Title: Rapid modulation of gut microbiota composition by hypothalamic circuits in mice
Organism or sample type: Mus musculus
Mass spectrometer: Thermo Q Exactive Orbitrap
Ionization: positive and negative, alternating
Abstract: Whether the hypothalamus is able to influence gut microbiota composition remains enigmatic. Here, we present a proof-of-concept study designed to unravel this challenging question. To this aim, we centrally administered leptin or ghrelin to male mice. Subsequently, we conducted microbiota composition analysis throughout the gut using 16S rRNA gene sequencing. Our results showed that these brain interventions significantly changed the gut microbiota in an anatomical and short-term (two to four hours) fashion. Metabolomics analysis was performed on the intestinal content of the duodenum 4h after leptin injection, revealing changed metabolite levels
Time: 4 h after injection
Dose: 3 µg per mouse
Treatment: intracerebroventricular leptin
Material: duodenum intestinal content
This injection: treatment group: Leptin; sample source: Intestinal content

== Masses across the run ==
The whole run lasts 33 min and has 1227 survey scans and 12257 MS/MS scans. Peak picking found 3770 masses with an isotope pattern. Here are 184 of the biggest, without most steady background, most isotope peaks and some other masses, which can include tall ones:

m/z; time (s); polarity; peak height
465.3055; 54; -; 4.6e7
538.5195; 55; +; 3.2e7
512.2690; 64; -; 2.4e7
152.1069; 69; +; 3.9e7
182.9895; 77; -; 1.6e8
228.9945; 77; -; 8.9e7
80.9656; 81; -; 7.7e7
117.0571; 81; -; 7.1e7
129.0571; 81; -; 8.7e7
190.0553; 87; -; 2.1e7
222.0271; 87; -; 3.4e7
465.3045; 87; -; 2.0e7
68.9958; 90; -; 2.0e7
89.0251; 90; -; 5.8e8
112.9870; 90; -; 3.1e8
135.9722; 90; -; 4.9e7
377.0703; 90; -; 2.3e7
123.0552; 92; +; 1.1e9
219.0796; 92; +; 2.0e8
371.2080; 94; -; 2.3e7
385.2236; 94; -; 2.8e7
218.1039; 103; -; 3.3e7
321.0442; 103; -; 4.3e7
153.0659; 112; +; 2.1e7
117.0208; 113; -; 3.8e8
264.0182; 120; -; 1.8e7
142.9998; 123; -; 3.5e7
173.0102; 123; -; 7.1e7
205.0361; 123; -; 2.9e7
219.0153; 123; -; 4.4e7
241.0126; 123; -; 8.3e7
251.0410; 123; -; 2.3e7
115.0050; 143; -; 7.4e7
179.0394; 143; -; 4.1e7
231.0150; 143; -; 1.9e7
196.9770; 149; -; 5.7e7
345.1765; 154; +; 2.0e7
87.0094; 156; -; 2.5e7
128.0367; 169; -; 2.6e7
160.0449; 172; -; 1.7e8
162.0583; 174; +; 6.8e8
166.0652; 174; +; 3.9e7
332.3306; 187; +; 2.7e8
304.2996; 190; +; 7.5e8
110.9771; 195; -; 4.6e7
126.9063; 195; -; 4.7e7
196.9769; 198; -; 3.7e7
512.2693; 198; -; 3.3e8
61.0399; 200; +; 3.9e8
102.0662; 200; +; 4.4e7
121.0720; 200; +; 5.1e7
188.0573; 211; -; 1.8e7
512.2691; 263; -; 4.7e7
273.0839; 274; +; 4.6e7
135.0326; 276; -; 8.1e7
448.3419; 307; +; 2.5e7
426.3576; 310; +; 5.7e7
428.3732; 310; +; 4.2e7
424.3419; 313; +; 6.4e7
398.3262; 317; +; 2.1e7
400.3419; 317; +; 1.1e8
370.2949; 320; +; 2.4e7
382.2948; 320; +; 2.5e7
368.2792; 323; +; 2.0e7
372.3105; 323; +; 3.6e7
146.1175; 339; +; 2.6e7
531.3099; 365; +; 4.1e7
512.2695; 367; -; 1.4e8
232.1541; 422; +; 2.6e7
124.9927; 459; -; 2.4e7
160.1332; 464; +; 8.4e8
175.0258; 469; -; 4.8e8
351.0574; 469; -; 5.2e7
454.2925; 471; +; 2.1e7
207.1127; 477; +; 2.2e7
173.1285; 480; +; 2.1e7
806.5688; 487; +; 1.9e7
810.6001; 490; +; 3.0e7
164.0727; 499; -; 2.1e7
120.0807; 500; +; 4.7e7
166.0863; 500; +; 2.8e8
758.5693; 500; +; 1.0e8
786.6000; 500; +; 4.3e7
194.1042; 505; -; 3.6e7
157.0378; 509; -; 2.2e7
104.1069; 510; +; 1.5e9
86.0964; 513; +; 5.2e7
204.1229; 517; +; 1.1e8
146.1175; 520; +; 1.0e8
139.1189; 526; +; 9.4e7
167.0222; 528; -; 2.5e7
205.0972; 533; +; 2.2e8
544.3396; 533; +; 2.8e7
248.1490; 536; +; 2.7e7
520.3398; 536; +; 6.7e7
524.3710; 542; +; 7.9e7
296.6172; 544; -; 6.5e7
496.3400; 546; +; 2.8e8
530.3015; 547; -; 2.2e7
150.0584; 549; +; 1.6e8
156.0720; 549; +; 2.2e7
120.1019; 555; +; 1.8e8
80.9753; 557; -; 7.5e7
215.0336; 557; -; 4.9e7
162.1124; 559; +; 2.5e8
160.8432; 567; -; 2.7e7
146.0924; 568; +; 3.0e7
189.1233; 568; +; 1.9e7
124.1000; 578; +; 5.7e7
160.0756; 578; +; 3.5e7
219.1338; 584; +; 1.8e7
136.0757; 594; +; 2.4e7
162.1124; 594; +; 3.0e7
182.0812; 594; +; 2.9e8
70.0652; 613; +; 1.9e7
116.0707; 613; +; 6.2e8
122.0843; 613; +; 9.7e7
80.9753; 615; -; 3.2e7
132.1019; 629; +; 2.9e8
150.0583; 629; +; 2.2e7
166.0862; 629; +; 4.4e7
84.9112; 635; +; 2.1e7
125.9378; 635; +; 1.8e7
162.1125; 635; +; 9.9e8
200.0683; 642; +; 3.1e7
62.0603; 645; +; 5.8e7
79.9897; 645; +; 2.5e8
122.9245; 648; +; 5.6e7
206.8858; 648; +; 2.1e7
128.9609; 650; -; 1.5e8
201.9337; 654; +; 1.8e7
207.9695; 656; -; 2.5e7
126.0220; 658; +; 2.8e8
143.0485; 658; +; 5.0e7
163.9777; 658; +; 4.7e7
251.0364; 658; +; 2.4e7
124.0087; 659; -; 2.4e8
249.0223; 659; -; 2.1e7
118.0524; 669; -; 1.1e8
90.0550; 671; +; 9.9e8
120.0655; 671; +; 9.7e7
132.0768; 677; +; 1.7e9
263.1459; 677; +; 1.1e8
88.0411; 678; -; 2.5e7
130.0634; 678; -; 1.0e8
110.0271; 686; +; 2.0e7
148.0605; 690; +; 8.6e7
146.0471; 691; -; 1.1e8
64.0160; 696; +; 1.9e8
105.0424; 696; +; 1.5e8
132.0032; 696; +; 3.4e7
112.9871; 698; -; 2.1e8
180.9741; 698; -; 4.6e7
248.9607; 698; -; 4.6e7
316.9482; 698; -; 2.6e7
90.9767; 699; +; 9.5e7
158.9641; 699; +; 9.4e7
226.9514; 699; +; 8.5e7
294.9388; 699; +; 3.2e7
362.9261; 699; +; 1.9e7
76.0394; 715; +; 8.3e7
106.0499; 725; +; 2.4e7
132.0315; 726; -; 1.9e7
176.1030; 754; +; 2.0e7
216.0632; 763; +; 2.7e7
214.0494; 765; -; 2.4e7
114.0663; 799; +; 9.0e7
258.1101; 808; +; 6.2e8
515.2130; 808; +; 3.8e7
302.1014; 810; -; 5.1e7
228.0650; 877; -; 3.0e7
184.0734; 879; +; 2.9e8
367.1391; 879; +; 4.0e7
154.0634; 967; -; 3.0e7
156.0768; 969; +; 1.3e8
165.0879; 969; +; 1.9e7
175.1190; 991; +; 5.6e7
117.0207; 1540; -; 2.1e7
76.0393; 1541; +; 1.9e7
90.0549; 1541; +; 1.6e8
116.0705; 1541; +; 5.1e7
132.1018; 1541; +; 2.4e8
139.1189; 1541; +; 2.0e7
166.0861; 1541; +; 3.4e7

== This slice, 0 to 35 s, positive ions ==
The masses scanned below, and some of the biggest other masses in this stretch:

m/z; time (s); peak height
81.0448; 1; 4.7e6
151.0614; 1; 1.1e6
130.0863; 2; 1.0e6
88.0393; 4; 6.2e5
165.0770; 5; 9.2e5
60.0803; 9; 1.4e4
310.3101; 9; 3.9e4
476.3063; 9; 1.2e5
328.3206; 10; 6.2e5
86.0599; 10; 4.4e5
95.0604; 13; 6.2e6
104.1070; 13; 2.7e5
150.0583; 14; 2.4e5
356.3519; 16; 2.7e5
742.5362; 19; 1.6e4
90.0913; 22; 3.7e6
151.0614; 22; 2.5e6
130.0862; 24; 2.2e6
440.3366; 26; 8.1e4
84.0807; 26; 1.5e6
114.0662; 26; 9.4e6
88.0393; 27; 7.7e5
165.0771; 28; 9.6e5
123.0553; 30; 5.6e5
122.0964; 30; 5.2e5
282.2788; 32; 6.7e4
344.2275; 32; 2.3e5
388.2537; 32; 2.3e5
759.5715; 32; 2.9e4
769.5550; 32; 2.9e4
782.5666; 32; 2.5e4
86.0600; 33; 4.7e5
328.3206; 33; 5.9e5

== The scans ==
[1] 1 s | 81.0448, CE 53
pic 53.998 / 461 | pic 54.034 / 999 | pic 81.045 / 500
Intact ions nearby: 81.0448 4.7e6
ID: Likely formula C4H4N2 ([M+H]+, ion C4H5N2+). Estimated probability 0.90.
Peaks: m/z 81.045 C4H5N2+ precursor; m/z 54.034 C3H4N+ (HCN lost)

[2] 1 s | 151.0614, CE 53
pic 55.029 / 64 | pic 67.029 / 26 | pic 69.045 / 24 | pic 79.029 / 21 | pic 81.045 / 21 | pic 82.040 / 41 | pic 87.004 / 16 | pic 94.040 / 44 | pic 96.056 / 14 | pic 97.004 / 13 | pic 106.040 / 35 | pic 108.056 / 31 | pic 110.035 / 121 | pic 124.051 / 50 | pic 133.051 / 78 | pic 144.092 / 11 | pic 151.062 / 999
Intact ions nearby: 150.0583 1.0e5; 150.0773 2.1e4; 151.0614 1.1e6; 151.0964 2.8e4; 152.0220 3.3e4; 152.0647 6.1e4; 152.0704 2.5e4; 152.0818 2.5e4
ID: Level 3: related to the [M+H]+ ion of Hypoxanthine, O=c1[nH]cnc2[nH]cnc12, with +CH2 (+14.0157 Da). Formula C6H6N4O, [M+H]+. The scaffold is a hypothesis.
Peaks: m/z 151.062 C6H7N4O+ precursor; m/z 133.051 C6H5N4+ (H2O lost); m/z 124.051 C5H6N3O+ (HCN lost); m/z 110.035 C4H4N3O+ (C2H3N lost); m/z 108.056 C5H6N3+ (HNCO lost); m/z 106.040 C5H4N3+ (CH3NO lost); m/z 96.056 C4H6N3+ (C2HNO lost); m/z 94.040 C4H4N3+ (C2H3NO lost); m/z 82.040 C3H4N3+ (C3H3NO lost); m/z 81.045 C4H5N2+ (C2H2N2O lost); m/z 79.029 C4H3N2+ (C2H4N2O lost); m/z 69.045 C3H5N2+ (C3H2N2O lost); m/z 67.029 C3H3N2+ (C3H4N2O lost); m/z 55.029 C2H3N2+ (C4H4N2O lost)

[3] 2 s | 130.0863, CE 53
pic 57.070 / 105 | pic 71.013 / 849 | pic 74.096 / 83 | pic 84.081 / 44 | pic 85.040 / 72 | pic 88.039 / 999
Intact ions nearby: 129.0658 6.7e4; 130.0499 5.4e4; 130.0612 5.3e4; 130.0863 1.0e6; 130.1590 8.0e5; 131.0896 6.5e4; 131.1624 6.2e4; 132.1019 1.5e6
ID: Likely formula C6H11NO2 ([M+H]+, ion C6H12NO2+). Estimated probability 0.95.
Structure candidates for C6H11NO2 [M+H]+, most likely first: 0.09 CC(C)NC(=O)C=CO (in silico); 0.03 3-propoxyprop-2-enamide, CCCOC=CC(N)=O; 0.03 3-hydroxy-N-propylprop-2-enamide, CCCNC(=O)C=CO; 0.85 other
Peaks: m/z 88.039 C3H6NO2+ (C3H6 lost); m/z 84.081 C5H10N+ (CH2O2 lost); m/z 74.096 C4H12N+ (C2O2 lost); m/z 71.013 C3H3O2+ (C3H9N lost); m/z 57.070 C4H9+ (C2H3NO2 lost)

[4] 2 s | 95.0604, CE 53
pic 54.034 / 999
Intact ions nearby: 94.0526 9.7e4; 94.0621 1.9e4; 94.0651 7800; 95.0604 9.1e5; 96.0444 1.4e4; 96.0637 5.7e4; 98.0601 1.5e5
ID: The ion is C5H7N2+. Estimated probability 1.00.
Peaks: m/z 54.034 C3H4N+ (C2H3N lost)

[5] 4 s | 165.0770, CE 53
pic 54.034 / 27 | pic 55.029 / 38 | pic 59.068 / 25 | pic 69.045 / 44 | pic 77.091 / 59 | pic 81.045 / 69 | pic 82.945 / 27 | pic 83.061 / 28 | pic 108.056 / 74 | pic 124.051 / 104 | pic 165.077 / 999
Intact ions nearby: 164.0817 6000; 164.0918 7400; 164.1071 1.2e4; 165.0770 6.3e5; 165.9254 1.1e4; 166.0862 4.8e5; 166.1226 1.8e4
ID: The ion is C7H9N4O+. Estimated probability 0.97.
Peaks: m/z 165.077 C7H9N4O+ precursor; m/z 124.051 C5H6N3O+ (C2H3N lost); m/z 108.056 C5H6N3+ (C2H3NO lost); m/z 83.061 C4H7N2+ (C3H2N2O lost); m/z 81.045 C4H5N2+ (C3H4N2O lost); m/z 69.045 C3H5N2+ (C4H4N2O lost); m/z 55.029 C2H3N2+; m/z 54.034 C3H4N+

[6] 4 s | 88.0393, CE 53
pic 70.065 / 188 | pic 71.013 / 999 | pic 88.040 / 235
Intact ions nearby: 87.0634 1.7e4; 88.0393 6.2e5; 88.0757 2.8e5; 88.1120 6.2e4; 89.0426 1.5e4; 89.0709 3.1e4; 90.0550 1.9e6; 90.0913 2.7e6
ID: The ion is C3H6NO2+. Estimated probability 1.00.
Peaks: m/z 88.040 C3H6NO2+ precursor; m/z 71.013 C3H3O2+ (NH3 lost)

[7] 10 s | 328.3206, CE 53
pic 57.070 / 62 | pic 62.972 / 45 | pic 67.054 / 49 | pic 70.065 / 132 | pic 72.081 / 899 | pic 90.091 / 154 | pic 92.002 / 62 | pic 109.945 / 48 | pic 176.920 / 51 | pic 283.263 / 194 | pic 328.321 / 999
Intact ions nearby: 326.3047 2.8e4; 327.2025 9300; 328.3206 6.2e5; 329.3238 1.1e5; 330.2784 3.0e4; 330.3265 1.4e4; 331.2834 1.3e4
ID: Likely formula C20H41NO2 ([M+H]+, ion C20H42NO2+). Estimated probability 0.98. Likely class: Fatty Acyls.
Structure candidates for C20H41NO2 [M+H]+, most likely first: 0.16 2-(dimethylamino)ethyl hexadecanoate, CCCCCCCCCCCCCCCC(=O)OCCN(C)C; 0.09 1-(dimethylamino)ethyl hexadecanoate, CCCCCCCCCCCCCCCC(=O)OC(C)N(C)C; 0.75 other
Peaks: m/z 328.321 C20H42NO2+ precursor; m/z 283.263 C18H35O2+ (C2H7N lost); m/z 90.091 C4H12NO+; m/z 72.081 C4H10N+; m/z 70.065 C4H8N+; m/z 67.054 C5H7+; m/z 57.070 C4H9+

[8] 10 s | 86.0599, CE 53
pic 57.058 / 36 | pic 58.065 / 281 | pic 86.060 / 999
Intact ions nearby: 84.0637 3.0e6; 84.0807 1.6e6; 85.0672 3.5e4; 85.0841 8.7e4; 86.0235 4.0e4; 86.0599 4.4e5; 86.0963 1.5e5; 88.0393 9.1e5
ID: The ion is C4H8NO+. Estimated probability 0.99.
Peaks: m/z 86.060 C4H8NO+ precursor; m/z 58.065 C3H8N+ (CO lost)

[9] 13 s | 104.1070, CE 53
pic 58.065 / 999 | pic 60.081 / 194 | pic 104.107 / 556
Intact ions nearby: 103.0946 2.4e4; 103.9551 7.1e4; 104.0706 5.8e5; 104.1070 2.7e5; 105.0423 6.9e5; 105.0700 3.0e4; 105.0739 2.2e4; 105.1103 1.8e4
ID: The ion is C5H14NO+. Estimated probability 1.00.
Peaks: m/z 104.107 C5H14NO+ precursor; m/z 60.081 C3H10N+ (C2H4O lost); m/z 58.065 C3H8N+ (C2H6O lost)

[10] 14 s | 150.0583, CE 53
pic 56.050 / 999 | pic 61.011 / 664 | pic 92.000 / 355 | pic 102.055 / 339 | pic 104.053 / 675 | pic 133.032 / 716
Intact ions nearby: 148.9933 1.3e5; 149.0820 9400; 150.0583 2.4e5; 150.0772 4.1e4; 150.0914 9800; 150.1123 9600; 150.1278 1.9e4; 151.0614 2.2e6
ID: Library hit: Methionine; C5H11NO2S; [M+H]+; CSCCC(N)C(=O)O.
Peaks: m/z 133.032 C5H9O2S+ (NH3 lost); m/z 104.053 C4H10NS+ (CH2O2 lost); m/z 102.055 C4H8NO2+ (CH4S lost); m/z 61.011 C2H5S+ (C3H7NO2 lost); m/z 56.050 C3H6N+ (C2H6O2S lost)

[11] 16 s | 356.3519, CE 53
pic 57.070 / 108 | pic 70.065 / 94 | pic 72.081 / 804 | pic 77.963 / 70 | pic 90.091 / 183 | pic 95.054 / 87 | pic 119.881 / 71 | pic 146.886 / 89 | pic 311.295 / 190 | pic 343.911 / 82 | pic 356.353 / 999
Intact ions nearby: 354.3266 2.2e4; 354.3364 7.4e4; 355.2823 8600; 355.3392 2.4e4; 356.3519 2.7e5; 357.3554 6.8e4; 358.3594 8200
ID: Likely formula C22H45NO2 ([M+H]+, ion C22H46NO2+). Estimated probability 0.97. Likely class: Fatty Acyls.
Structure candidates for C22H45NO2 [M+H]+, most likely first: 0.28 2-(dimethylamino)ethyl octadecanoate, CCCCCCCCCCCCCCCCCC(=O)OCCN(C)C; 0.04 1-(dimethylamino)ethyl octadecanoate, CCCCCCCCCCCCCCCCCC(=O)OC(C)N(C)C; 0.68 other
Peaks: m/z 356.353 C22H46NO2+ precursor; m/z 311.295 C20H39O2+ (C2H7N lost); m/z 90.091 C4H12NO+; m/z 72.081 C4H10N+; m/z 70.065 C4H8N+; m/z 57.070 C4H9+

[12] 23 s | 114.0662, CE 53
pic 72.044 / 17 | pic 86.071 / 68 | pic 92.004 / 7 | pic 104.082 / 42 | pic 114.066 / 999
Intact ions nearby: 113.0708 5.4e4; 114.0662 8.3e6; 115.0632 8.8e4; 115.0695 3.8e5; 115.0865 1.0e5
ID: The ion is C4H8N3O+. Estimated probability 1.00.
Structure candidates, most likely first: 0.14 Creatinine, Cn1cc(O)nc1N as [M+H]+; 0.12 Creatine, CN(CC(=O)O)C(=N)N as [M+H-H2O]+; 0.74 other
Peaks: m/z 114.066 C4H8N3O+ precursor; m/z 86.071 C3H8N3+ (CO lost); m/z 72.044 C3H6NO+ (CH2N2 lost)

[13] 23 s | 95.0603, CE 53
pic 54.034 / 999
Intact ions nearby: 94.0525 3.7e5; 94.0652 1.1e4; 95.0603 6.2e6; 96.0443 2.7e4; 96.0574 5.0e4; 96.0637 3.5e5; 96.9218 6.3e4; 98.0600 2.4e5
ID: The ion is C5H7N2+. Estimated probability 1.00.
Peaks: m/z 54.034 C3H4N+ (C2H3N lost)

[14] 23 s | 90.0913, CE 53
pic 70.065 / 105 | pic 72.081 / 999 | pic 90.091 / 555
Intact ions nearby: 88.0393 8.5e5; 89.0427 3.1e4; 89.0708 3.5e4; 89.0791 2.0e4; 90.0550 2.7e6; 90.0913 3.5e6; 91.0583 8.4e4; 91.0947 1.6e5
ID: The ion is C4H12NO+. May be an in-source fragment. Estimated probability 1.00.
Peaks: m/z 90.091 C4H12NO+ precursor; m/z 72.081 C4H10N+ (H2O lost)

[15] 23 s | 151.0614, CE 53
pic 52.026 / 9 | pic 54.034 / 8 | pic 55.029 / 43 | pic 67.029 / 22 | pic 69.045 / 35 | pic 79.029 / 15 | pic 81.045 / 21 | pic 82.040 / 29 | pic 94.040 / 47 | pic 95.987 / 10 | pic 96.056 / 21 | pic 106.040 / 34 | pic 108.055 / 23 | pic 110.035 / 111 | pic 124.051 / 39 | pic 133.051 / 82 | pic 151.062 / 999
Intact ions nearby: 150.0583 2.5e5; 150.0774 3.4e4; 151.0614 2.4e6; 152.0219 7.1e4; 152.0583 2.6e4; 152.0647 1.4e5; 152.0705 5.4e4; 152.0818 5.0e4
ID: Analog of Hypoxanthine (O=c1[nH]cnc2[nH]cnc12); mass difference +14.0157, +CH2. Ion C6H7N4O+, neutral C6H6N4O. The formula is firmer than the structure.
Peaks: m/z 151.062 C6H7N4O+ precursor; m/z 133.051 C6H5N4+ (H2O lost); m/z 124.051 C5H6N3O+ (HCN lost); m/z 110.035 C4H4N3O+ (C2H3N lost); m/z 108.055 C5H6N3+ (HNCO lost); m/z 106.040 C5H4N3+ (CH3NO lost); m/z 96.056 C4H6N3+ (C2HNO lost); m/z 94.040 C4H4N3+ (C2H3NO lost); m/z 82.040 C3H4N3+ (C3H3NO lost); m/z 81.045 C4H5N2+ (C2H2N2O lost); m/z 79.029 C4H3N2+ (C2H4N2O lost); m/z 69.045 C3H5N2+ (C3H2N2O lost); m/z 67.029 C3H3N2+ (C3H4N2O lost); m/z 55.029 C2H3N2+ (C4H4N2O lost); m/z 54.034 C3H4N+ (C3H3N3O lost)

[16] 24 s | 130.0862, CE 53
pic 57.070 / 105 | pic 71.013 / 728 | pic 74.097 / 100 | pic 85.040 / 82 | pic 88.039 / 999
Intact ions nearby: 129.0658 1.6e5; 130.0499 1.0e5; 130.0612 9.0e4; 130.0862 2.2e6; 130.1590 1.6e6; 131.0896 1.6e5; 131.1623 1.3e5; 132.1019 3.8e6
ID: Likely formula C6H11NO2 ([M+H]+, ion C6H12NO2+). Estimated probability 0.95.
Structure candidates for C6H11NO2 [M+H]+, most likely first: 0.09 CC(C)NC(=O)C=CO (in silico); 0.03 3-propoxyprop-2-enamide, CCCOC=CC(N)=O; 0.03 3-hydroxy-N-propylprop-2-enamide, CCCNC(=O)C=CO; 0.85 other
Peaks: m/z 88.039 C3H6NO2+ (C3H6 lost); m/z 74.097 C4H12N+ (C2O2 lost); m/z 71.013 C3H3O2+ (C3H9N lost); m/z 57.070 C4H9+ (C2H3NO2 lost)

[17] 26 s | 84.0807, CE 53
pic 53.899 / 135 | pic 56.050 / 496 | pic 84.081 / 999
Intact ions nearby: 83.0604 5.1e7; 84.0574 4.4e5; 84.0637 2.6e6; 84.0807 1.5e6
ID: The ion is C5H10N+. Estimated probability 1.00.
Structure candidates for C5H9N [M+H]+, most likely first: 0.16 Pentanenitrile, CCCCC#N; 0.05 2-Methylbutyronitrile, CCC(C)C#N; 0.79 other
Peaks: m/z 84.081 C5H10N+ precursor; m/z 56.050 C3H6N+ (C2H4 lost)

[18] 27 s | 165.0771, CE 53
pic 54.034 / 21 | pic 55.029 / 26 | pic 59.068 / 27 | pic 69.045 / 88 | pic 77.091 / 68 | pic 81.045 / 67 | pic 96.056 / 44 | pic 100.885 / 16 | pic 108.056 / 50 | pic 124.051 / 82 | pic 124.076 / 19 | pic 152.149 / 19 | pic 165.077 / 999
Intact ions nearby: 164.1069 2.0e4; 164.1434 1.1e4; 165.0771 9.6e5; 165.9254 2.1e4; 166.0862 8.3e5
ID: The ion is C7H9N4O+. Estimated probability 1.00. Likely class: Imidazopyrimidines.
Peaks: m/z 165.077 C7H9N4O+ precursor; m/z 124.051 C5H6N3O+ (C2H3N lost); m/z 108.056 C5H6N3+ (C2H3NO lost); m/z 96.056 C4H6N3+ (C3H3NO lost); m/z 81.045 C4H5N2+ (C3H4N2O lost); m/z 69.045 C3H5N2+ (C4H4N2O lost); m/z 55.029 C2H3N2+; m/z 54.034 C3H4N+

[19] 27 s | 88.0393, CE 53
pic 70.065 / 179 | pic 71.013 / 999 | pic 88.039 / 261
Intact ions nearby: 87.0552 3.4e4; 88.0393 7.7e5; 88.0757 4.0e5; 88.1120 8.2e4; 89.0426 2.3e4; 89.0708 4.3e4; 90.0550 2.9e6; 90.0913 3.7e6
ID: The ion is C3H6NO2+. Estimated probability 1.00.
Peaks: m/z 88.039 C3H6NO2+ precursor; m/z 71.013 C3H3O2+ (NH3 lost)

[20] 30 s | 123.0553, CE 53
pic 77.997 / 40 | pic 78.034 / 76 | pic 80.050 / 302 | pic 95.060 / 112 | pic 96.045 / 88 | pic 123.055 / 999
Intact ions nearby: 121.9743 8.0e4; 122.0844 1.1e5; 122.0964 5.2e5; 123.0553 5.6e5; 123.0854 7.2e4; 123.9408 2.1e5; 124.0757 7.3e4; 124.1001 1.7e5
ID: Likely formula C6H6N2O ([M+H]+, ion C6H7N2O+). Estimated probability 0.95.
Structure candidates for C6H6N2O [M+H]+, most likely first: 0.48 Nicotinamide, NC(=O)c1cccnc1; 0.07 Isonicotinamide, NC(=O)c1ccncc1; 0.45 other
Peaks: m/z 123.055 C6H7N2O+ precursor; m/z 96.045 C5H6NO+ (HCN lost); m/z 95.060 C5H7N2+ (CO lost); m/z 80.050 C5H6N+ (HNCO lost); m/z 78.034 C5H4N+ (CH3NO lost); m/z 77.997 C4NO+ (C2H7N lost)

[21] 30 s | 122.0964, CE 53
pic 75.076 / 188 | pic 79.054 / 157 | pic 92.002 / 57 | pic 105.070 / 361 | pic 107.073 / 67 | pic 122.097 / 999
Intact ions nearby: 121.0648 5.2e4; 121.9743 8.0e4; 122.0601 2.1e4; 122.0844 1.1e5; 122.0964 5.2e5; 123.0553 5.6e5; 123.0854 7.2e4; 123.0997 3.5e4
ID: The ion is C8H12N+. Estimated probability 1.00.
Peaks: m/z 122.097 C8H12N+ precursor; m/z 105.070 C8H9+ (NH3 lost); m/z 79.054 C6H7+ (C2H5N lost)

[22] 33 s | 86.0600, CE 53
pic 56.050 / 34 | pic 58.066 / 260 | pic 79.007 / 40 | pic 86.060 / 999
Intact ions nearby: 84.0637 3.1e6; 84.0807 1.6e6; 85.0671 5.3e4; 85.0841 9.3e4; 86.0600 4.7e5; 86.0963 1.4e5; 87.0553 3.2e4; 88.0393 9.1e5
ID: The ion is C4H8NO+. Estimated probability 0.99.
Peaks: m/z 86.060 C4H8NO+ precursor; m/z 58.066 C3H8N+ (CO lost); m/z 56.050 C3H6N+ (CH2O lost)

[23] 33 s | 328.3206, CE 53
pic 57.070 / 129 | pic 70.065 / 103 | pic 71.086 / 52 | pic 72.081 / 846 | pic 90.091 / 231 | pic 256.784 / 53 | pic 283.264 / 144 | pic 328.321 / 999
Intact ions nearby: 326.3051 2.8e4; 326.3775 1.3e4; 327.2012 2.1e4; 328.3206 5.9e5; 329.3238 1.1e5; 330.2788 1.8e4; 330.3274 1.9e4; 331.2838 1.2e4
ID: Likely formula C20H41NO2 ([M+H]+, ion C20H42NO2+). Estimated probability 0.98. Likely class: Fatty Acyls.
Structure candidates for C20H41NO2 [M+H]+, most likely first: 0.16 2-(dimethylamino)ethyl hexadecanoate, CCCCCCCCCCCCCCCC(=O)OCCN(C)C; 0.09 1-(dimethylamino)ethyl hexadecanoate, CCCCCCCCCCCCCCCC(=O)OC(C)N(C)C; 0.75 other
Peaks: m/z 328.321 C20H42NO2+ precursor; m/z 283.264 C18H35O2+ (C2H7N lost); m/z 90.091 C4H12NO+; m/z 72.081 C4H10N+; m/z 71.086 C5H11+; m/z 70.065 C4H8N+; m/z 57.070 C4H9+

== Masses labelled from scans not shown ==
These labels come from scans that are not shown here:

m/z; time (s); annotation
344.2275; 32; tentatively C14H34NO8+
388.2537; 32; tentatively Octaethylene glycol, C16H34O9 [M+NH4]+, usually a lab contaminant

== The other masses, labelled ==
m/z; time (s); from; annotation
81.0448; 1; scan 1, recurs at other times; probably C4H4N2 [M+H]+ (perhaps background, or a peak's tail)
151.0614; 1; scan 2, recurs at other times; probably C6H6N4O [M+H]+ (perhaps background, or a peak's tail)
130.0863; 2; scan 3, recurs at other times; probably C6H11NO2 [M+H]+ (perhaps background, or a peak's tail)
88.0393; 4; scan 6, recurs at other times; C3H6NO2+ (perhaps background, or a peak's tail)
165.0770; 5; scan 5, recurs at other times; C7H9N4O+ (perhaps background, or a peak's tail)
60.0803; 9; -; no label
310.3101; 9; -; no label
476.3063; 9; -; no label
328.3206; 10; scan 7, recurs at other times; probably C20H41NO2 [M+H]+ (perhaps background, or a peak's tail)
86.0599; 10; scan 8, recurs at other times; C4H8NO+ (perhaps background, or a peak's tail)
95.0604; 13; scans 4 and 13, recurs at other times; C5H7N2+ (perhaps background, or a peak's tail)
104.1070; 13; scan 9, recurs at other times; C5H14NO+ (perhaps background, or a peak's tail)
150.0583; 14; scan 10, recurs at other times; putatively Methionine, C5H11NO2S [M+H]+ (perhaps background, or a peak's tail)
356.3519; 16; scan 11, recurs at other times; probably C22H45NO2 [M+H]+ (perhaps background, or a peak's tail)
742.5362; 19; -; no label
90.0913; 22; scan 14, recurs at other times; C4H12NO+ (perhaps background, or a peak's tail)
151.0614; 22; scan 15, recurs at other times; C6H7N4O+ (perhaps background, or a peak's tail)
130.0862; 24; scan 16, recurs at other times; probably C6H11NO2 [M+H]+ (perhaps background, or a peak's tail)
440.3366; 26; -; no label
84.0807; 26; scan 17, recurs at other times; C5H10N+ (perhaps background, or a peak's tail)
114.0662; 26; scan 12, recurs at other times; C4H8N3O+ (perhaps background, or a peak's tail)
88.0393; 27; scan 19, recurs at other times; C3H6NO2+ (perhaps background, or a peak's tail)
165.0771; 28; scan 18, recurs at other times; C7H9N4O+ (perhaps background, or a peak's tail)
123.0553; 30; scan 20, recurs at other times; probably C6H6N2O [M+H]+ (perhaps background, or a peak's tail)
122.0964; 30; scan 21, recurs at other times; C8H12N+ (perhaps background, or a peak's tail)
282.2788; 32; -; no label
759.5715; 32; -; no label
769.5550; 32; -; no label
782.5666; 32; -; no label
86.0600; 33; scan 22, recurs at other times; C4H8NO+ (perhaps background, or a peak's tail)
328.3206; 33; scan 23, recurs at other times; probably C20H41NO2 [M+H]+ (perhaps background, or a peak's tail)